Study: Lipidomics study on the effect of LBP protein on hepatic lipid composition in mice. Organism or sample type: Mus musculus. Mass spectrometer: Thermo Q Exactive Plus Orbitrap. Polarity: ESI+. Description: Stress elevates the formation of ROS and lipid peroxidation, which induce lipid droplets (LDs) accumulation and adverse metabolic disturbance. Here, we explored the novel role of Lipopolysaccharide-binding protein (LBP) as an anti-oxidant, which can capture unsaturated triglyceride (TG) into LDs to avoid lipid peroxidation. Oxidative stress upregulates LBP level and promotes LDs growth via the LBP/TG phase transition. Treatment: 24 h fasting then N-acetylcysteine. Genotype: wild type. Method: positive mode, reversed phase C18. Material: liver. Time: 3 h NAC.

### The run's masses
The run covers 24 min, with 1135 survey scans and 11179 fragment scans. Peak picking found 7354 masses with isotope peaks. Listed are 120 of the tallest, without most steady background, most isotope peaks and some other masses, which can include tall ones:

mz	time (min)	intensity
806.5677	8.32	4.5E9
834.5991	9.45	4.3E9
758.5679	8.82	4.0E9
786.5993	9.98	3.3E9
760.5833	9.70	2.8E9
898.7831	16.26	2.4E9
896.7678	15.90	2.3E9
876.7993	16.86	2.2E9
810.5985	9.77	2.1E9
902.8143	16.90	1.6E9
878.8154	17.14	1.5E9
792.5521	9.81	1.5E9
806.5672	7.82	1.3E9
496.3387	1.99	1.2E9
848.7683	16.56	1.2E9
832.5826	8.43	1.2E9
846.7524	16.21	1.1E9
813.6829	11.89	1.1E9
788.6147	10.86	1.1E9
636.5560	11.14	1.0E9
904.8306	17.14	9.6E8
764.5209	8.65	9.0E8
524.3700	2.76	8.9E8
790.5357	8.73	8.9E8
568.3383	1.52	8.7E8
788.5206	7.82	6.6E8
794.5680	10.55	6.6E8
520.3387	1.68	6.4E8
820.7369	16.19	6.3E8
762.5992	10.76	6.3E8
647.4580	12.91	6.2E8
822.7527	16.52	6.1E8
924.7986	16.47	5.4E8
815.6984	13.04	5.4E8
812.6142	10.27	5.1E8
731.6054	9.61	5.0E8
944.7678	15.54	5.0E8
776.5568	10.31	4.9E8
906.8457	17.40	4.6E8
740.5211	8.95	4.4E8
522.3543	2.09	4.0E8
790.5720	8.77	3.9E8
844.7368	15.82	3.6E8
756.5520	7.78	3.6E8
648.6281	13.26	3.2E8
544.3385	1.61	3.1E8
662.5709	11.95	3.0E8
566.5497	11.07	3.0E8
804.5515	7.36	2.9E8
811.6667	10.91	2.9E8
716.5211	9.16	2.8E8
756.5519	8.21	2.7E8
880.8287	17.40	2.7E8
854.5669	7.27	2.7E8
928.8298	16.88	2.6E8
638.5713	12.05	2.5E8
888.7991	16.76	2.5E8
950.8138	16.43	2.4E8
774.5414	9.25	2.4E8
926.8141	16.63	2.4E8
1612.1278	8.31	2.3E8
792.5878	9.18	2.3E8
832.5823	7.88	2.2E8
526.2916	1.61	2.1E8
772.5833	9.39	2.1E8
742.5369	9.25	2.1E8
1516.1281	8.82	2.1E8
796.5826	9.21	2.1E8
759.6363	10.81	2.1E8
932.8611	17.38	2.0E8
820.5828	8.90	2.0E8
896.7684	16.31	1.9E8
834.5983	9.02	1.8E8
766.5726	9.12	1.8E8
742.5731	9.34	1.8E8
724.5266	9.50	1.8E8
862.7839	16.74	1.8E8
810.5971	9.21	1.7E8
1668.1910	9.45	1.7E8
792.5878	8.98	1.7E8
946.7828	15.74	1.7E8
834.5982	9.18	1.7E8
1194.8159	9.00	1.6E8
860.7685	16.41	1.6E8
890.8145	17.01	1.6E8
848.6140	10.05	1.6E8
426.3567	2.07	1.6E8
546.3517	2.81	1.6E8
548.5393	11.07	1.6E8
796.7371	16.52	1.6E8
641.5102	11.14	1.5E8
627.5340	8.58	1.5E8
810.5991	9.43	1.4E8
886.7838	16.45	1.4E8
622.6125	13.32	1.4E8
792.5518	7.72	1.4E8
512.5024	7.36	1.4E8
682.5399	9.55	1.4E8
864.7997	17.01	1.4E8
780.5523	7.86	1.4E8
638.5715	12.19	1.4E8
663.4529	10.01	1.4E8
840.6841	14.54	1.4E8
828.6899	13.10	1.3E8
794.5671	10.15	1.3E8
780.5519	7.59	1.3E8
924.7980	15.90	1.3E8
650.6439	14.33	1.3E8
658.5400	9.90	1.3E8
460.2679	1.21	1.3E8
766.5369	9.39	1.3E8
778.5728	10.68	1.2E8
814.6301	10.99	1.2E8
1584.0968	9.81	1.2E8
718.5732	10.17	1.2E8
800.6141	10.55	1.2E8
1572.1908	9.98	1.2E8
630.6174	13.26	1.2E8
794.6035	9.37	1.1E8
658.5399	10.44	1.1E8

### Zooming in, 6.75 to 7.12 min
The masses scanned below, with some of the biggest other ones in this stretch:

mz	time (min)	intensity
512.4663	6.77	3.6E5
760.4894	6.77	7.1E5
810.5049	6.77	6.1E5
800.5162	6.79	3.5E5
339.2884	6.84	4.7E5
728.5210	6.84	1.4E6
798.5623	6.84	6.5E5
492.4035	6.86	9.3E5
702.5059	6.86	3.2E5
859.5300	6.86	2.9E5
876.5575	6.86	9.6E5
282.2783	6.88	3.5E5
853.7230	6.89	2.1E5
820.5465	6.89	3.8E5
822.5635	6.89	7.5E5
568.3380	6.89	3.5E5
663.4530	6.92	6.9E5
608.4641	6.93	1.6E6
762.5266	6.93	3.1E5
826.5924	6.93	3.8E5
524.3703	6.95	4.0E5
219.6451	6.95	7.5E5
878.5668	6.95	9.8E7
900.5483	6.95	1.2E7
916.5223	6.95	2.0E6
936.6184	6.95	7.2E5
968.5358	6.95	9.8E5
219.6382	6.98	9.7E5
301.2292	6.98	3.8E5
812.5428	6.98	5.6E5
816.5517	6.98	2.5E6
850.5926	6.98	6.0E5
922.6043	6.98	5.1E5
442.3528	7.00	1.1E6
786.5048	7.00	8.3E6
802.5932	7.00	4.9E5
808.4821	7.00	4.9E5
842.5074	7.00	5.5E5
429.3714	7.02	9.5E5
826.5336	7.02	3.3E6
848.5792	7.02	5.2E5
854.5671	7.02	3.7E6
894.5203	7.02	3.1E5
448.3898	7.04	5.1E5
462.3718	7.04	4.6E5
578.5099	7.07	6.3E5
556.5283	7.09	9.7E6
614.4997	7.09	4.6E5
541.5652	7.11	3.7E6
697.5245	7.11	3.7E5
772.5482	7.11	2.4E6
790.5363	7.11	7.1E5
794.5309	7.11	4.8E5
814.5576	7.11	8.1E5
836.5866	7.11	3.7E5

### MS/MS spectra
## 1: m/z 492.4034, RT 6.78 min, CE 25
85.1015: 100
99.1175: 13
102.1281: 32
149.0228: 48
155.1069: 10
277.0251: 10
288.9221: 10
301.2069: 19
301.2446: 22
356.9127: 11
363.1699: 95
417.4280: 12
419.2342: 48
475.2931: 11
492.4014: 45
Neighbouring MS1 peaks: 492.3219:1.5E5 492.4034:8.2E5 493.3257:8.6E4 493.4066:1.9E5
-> Composition C30H54NO4+; not identified further. This scan alone may not settle the call.

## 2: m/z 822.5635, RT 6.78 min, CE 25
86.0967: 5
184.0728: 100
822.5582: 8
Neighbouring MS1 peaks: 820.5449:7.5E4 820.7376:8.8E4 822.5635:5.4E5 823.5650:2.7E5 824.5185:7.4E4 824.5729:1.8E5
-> Probably PC 38:6;O, C46H80NO9P, as [M+H]+.
Peak formulas, by exact mass:
- 86.0967: C5H12N+
- 184.0728: C5H15NO4P+
- 822.5582: precursor

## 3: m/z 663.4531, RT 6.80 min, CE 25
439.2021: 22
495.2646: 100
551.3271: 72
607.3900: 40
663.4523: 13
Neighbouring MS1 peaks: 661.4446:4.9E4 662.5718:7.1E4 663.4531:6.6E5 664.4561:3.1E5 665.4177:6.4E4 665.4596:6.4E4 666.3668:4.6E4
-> [M+H]+, C42H63O4P, CC(C)(C)c1ccc(OP(=O)(Oc2ccc(C(C)(C)C)cc2C(C)(C)C)Oc2ccc(C(C)(C)C)cc2C(C)(C)C)c(C(C)(C)C)c1, Tris(2,4-di-tert-butylphenyl)phosphate [level 2]. (Organic acids and derivatives / Organic phosphoric acids and derivatives).
Peak formulas, by exact mass:
- 439.2021: C26H32O4P+
- 495.2646: C30H40O4P+
- 551.3271: C34H48O4P+
- 607.3900: C38H56O4P+
- 663.4523: precursor

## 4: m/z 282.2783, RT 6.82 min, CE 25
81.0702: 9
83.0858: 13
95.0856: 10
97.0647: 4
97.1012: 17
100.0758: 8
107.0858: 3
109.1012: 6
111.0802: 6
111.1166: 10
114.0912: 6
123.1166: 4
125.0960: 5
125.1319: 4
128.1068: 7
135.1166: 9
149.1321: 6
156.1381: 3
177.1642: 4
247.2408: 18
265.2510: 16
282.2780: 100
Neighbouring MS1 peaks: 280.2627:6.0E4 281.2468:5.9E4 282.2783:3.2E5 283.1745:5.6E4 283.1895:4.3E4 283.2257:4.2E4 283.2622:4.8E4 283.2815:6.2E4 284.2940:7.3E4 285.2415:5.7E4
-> Composition C18H36NO+; not identified further. Class: Fatty Acyls.
Peak formulas, by exact mass:
- 81.0702: C6H9+
- 83.0858: C6H11+
- 95.0856: C7H11+
- 97.0647: C6H9O+
- 97.1012: C7H13+
- 100.0758: C5H10NO+
- 107.0858: C8H11+
- 109.1012: C8H13+
- 111.0802: C7H11O+
- 111.1166: C8H15+
- 114.0912: C6H12NO+
- 123.1166: C9H15+
- 125.0960: C8H13O+
- 125.1319: C9H17+
- 128.1068: C7H14NO+
- 135.1166: C10H15+
- 149.1321: C11H17+
- 156.1381: C9H18NO+
- 282.2780: precursor

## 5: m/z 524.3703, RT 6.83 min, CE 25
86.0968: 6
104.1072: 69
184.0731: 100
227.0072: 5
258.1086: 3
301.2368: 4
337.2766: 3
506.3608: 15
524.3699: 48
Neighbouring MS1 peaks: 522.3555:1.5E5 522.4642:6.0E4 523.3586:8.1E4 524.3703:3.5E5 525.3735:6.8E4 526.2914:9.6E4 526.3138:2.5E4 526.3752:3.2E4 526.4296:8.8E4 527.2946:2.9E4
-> Level 3: LPC 18:0 | C26H54NO7P | [M+H]+. Branching and the place of the chain on the backbone are not determined.
Peak formulas, by exact mass:
- 86.0968: C5H12N+
- 104.1072: C5H14NO+
- 184.0731: C5H15NO4P+
- 301.2368: C17H33O4+
- 506.3608: C26H53NO6P+
- 524.3699: precursor

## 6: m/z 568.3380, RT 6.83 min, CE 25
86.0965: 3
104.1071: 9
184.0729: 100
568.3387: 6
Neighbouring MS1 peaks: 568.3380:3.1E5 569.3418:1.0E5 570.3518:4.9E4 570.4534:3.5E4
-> [M+H]+ of LPC 22:6, C30H50NO7P (rule-based lipid annotation).
Peak formulas, by exact mass:
- 104.1071: C5H14NO+
- 184.0729: C5H15NO4P+
- 568.3387: precursor

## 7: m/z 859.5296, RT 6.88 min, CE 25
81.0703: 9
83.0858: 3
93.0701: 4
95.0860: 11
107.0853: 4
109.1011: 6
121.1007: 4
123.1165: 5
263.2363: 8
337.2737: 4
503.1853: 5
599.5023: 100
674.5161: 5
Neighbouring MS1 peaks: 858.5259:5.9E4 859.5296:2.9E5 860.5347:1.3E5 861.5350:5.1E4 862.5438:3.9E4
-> A weak lead: PI 36:4, C45H79O13P, [M+H]+.
Peak formulas, by exact mass:
- 81.0703: C6H9+
- 93.0701: C7H9+
- 95.0860: C7H11+
- 107.0853: C8H11+
- 109.1011: C8H13+
- 123.1165: C9H15+
- 263.2363: C18H31O+
- 337.2737: C21H37O3+
- 599.5023: C39H67O4+

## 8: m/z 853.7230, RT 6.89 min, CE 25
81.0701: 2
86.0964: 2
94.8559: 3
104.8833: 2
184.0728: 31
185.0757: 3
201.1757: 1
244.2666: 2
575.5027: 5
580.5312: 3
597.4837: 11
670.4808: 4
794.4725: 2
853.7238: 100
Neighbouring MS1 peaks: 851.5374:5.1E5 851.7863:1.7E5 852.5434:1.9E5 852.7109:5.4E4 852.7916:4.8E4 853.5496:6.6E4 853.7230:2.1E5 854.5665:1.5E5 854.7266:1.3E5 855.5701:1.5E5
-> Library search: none. Formula: undetermined. Fragments with one fitting formula: 86.0964 C5H12N+, 81.0701 C6H9+.

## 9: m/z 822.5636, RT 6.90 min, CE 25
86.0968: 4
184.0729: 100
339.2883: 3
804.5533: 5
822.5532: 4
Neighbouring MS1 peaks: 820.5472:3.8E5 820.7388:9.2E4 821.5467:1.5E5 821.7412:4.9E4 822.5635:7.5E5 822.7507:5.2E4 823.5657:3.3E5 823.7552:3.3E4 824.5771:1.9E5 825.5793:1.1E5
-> Probably PC 38:6;O, C46H80NO9P, as [M+H]+.
Peak formulas, by exact mass:
- 86.0968: C5H12N+
- 184.0729: C5H15NO4P+
- 804.5533: C46H79NO8P+

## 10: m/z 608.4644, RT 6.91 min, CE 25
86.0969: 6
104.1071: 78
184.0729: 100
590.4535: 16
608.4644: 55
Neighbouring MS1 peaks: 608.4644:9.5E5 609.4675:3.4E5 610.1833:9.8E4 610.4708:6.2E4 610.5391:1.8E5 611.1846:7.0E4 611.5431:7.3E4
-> [M+H]+ of LPC 24:0, C32H66NO7P (rule-based lipid annotation).
Peak formulas, by exact mass:
- 86.0969: C5H12N+
- 104.1071: C5H14NO+
- 184.0729: C5H15NO4P+
- 590.4535: C32H65NO6P+
- 608.4644: precursor

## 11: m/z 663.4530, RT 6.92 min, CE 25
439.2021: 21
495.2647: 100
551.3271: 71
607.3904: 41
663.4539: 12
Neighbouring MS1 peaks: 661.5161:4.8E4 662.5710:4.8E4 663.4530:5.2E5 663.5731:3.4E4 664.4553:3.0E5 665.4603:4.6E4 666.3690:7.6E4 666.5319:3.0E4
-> [M+H]+ of Tris(2,4-di-tert-butylphenyl)phosphate (C42H63O4P); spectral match. CC(C)(C)c1ccc(OP(=O)(Oc2ccc(C(C)(C)C)cc2C(C)(C)C)Oc2ccc(C(C)(C)C)cc2C(C)(C)C)c(C(C)(C)C)c1. Class: Organic phosphoric acids and derivatives.
Peak formulas, by exact mass:
- 439.2021: C26H32O4P+
- 495.2647: C30H40O4P+
- 551.3271: C34H48O4P+
- 607.3904: C38H56O4P+
- 663.4539: precursor

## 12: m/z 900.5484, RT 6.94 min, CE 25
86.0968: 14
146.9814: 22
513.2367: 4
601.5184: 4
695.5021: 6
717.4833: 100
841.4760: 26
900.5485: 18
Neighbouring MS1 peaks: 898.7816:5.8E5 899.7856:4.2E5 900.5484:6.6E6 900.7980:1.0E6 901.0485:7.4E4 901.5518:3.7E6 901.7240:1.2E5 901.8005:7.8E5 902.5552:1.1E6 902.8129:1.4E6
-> Probably PC 44:12, C52H80NO8P, as [M+Na]+.
Peak formulas, by exact mass:
- 86.0968: C5H12N+
- 146.9814: C2H5NaO4P+
- 841.4760: C49H71NaO8P+
- 900.5485: precursor

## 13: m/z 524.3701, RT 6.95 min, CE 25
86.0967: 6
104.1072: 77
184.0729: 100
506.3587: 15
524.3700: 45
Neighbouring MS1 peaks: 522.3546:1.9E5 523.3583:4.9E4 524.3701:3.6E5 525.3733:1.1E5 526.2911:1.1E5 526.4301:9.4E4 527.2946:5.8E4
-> lysophosphatidylcholine; LPC 18:0; C26H54NO7P; [M+H]+.
Peak formulas, by exact mass:
- 86.0967: C5H12N+
- 104.1072: C5H14NO+
- 184.0729: C5H15NO4P+
- 524.3700: precursor

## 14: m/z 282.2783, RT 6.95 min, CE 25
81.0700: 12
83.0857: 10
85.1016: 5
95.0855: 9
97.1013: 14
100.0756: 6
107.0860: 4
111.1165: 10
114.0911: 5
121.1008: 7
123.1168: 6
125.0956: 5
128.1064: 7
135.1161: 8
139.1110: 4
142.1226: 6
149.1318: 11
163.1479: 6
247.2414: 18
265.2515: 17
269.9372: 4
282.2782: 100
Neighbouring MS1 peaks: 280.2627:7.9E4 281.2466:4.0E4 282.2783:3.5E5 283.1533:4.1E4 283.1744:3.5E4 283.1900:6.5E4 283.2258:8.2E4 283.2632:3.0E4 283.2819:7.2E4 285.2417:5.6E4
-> Composition C18H36NO+; not identified further. Class: Fatty Acyls. May be an in-source fragment.
Peak formulas, by exact mass:
- 81.0700: C6H9+
- 83.0857: C6H11+
- 85.1016: C6H13+
- 95.0855: C7H11+
- 97.1013: C7H13+
- 100.0756: C5H10NO+
- 107.0860: C8H11+
- 111.1165: C8H15+
- 114.0911: C6H12NO+
- 121.1008: C9H13+
- 123.1168: C9H15+
- 125.0956: C8H13O+
- 128.1064: C7H14NO+
- 135.1161: C10H15+
- 139.1110: C9H15O+
- 142.1226: C8H16NO+
- 149.1318: C11H17+
- 247.2414: C18H31+
- 282.2782: precursor

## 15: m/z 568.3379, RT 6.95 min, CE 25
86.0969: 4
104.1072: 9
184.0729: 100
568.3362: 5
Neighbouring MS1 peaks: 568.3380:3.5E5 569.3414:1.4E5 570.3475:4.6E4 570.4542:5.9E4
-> Lipid: LPC 22:6 (C30H50NO7P, [M+H]+).
Peak formulas, by exact mass:
- 86.0969: C5H12N+
- 104.1072: C5H14NO+
- 184.0729: C5H15NO4P+
- 568.3362: precursor

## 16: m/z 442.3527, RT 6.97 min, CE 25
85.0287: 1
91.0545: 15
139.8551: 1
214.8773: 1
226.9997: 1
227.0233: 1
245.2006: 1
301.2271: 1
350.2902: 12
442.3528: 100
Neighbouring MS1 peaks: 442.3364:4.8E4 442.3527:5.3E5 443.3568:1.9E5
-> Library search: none. Formula candidates: C25H48NO5+ 0.40. Fragments with one fitting formula: 91.0545 C7H7+, 85.0287 C4H5O2+.

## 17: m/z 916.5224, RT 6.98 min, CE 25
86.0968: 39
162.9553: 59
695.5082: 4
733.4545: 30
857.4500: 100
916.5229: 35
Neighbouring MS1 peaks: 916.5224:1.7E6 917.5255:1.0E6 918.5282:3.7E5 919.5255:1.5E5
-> Appears at about the same time as scan 12, and the two masses fit one molecule, C52H80NO8P, as [M+Na]+ there and [M+K]+ here. Probably PC 44:12, C52H80NO8P, as [M+K]+. Another ion of the same compound would help confirm this.
Peak formulas, by exact mass:
- 86.0968: C5H12N+
- 162.9553: C2H5KO4P+
- 857.4500: C49H71KO8P+
- 916.5229: precursor

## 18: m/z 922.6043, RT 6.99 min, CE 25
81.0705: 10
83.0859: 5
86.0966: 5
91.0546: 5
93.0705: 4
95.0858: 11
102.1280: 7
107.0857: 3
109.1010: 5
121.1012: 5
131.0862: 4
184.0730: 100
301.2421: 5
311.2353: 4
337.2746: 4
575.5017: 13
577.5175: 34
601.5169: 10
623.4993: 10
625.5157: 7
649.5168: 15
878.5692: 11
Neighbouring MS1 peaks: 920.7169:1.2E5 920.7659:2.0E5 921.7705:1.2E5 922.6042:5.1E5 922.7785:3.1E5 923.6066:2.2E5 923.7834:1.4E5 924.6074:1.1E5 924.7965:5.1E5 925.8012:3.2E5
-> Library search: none. Formula: undetermined. Fragments with one fitting formula: 109.1010 C8H13+, 102.1280 C6H16N+, 95.0858 C7H11+, 91.0546 C7H7+, 86.0966 C5H12N+, 83.0859 C6H11+, 81.0705 C6H9+.

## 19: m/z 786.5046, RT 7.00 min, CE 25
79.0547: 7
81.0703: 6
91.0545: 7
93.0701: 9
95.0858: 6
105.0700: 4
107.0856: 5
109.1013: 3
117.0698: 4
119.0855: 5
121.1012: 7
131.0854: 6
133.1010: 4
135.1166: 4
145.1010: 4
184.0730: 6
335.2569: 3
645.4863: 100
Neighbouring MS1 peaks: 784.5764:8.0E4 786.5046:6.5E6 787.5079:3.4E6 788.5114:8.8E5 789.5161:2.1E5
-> Composition C45H73NO8P+; not identified further.

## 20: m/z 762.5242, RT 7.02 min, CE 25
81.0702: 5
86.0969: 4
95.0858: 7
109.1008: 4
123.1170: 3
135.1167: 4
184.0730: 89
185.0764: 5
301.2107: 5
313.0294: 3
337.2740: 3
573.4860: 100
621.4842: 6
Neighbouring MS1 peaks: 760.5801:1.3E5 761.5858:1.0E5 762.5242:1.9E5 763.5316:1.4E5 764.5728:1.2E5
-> Composition C40H77NO10P+; not identified further.

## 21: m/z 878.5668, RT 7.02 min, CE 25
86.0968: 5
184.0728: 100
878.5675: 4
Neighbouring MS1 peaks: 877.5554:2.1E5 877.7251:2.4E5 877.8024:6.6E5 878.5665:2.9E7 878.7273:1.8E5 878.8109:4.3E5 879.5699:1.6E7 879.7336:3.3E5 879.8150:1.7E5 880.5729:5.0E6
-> Appears at about the same time as scan 12, and together they fit one molecule, C52H80NO8P, as [M+Na]+ there and [M+H]+ here. Probably PC 44:12, C52H80NO8P, as [M+H]+.
Peak formulas, by exact mass:
- 86.0968: C5H12N+
- 184.0728: C5H15NO4P+
- 878.5675: precursor

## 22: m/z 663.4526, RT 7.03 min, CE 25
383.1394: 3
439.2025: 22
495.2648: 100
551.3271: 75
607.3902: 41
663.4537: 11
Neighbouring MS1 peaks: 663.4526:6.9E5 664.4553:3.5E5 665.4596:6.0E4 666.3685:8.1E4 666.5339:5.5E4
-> Tris(2,4-di-tert-butylphenyl)phosphate, C42H63O4P, [M+H]+, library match (level 2). SMILES c1c(C(C)(C)C)ccc(OP(=O)(Oc2ccc(C(C)(C)C)cc2C(C)(C)C)Oc2ccc(C(C)(C)C)cc2C(C)(C)C)c1C(C)(C)C. Compound class: Organic acids and derivatives > Organic phosphoric acids and derivatives.
Peak formulas, by exact mass:
- 439.2025: C26H32O4P+
- 495.2648: C30H40O4P+
- 551.3271: C34H48O4P+
- 607.3902: C38H56O4P+
- 663.4537: precursor

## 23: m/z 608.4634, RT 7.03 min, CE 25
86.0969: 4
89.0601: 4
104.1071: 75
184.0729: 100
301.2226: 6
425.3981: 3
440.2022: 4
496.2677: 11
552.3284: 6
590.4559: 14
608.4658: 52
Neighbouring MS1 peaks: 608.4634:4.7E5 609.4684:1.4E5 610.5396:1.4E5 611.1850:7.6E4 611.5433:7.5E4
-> [M+H]+ of LPC 24:0, C32H66NO7P (rule-based lipid annotation).
Peak formulas, by exact mass:
- 104.1071: C5H14NO+
- 184.0729: C5H15NO4P+
- 590.4559: C32H65NO6P+
- 608.4658: precursor

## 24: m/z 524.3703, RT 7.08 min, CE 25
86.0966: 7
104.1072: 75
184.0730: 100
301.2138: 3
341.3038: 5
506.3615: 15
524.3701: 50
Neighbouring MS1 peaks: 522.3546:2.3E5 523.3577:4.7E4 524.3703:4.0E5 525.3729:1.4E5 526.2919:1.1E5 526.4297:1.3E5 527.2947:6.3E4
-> LPC 18:0, C26H54NO7P, [M+H]+; lysophosphatidylcholine by its class-specific fragments.
Peak formulas, by exact mass:
- 86.0966: C5H12N+
- 104.1072: C5H14NO+
- 184.0730: C5H15NO4P+
- 506.3615: C26H53NO6P+
- 524.3701: precursor

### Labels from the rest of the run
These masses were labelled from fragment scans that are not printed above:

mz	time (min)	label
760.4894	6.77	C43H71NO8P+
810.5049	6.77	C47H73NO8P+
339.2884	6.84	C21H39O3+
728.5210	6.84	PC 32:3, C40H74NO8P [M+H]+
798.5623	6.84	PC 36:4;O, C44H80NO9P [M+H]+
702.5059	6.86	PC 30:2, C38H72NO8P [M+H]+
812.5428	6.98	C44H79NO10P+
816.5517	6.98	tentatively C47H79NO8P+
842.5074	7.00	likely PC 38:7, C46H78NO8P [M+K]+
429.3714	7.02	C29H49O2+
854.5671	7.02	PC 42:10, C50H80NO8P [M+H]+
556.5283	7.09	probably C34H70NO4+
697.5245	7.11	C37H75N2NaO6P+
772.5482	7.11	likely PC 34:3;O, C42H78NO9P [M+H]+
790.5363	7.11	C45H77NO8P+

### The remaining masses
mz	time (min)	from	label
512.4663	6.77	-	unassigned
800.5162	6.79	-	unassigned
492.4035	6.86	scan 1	probably C30H54NO4+
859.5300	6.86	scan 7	tentatively PI 36:4, C45H79O13P [M+H]+
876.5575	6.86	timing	probably [M+NH4]+ of the molecule that gives 859.5300 (tentatively PI 36:4)
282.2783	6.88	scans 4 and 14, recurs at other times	C18H36NO+ (perhaps background, or a peak's tail)
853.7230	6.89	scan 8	unassigned
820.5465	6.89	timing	probably [M+Na]+ of the molecule that gives 798.5623 (PC 36:4;O)
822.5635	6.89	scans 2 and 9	likely PC 38:6;O, C46H80NO9P [M+H]+
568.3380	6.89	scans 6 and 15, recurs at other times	LPC 22:6, C30H50NO7P [M+H]+ (perhaps background, or a peak's tail)
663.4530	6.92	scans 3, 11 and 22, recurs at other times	putatively Tris(2,4-di-tert-butylphenyl)phosphate, C42H63O4P [M+H]+, usually a lab contaminant (perhaps background, or a peak's tail)
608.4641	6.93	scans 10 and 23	LPC 24:0, C32H66NO7P [M+H]+
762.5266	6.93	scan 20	probably C40H77NO10P+
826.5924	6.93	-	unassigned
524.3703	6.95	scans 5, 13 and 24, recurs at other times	LPC 18:0, C26H54NO7P [M+H]+ (perhaps background, or a peak's tail)
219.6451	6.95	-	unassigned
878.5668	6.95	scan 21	likely PC 44:12, C52H80NO8P [M+H]+
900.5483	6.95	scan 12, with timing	probably [M+Na]+ of the molecule that gives 878.5668 (likely PC 44:12)
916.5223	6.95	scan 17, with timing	probably [M+K]+ of the molecule that gives 878.5668 (likely PC 44:12)
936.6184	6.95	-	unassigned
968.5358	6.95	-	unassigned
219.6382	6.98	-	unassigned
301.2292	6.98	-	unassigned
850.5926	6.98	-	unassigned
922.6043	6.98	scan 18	unassigned
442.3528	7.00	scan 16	unassigned
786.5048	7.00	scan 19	probably C45H73NO8P+
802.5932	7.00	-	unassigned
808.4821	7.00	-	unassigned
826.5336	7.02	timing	probably [M+Na]+ of the molecule that gives 842.5074 (likely PC 38:7)
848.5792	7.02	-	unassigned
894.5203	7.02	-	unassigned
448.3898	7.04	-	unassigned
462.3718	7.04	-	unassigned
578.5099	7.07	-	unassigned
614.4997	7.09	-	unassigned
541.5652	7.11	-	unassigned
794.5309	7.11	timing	probably [M+Na]+ of the molecule that gives 772.5482 (likely PC 34:3;O)
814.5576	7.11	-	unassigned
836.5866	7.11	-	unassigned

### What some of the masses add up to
- At 6.84 min, 2 masses probably come from one molecule, PC 36:4;O (C44H80NO9P): 798.5623 [M+H]+ and 820.5465 [M+Na]+.
- At 6.86 min, 2 masses probably come from one molecule, tentatively PI 36:4 (C45H79O13P): 859.5300 [M+H]+ and 876.5575 [M+NH4]+.
- At 6.95 min, 3 masses probably come from one molecule, likely PC 44:12 (C52H80NO8P): 878.5668 [M+H]+, 900.5483 [M+Na]+ and 916.5223 [M+K]+.
- At 7.00 min, 2 masses probably come from one molecule, likely PC 38:7 (C46H78NO8P): 842.5074 [M+K]+ and 826.5336 [M+Na]+.
- At 7.11 min, 2 masses probably come from one molecule, likely PC 34:3;O (C42H78NO9P): 772.5482 [M+H]+ and 794.5309 [M+Na]+.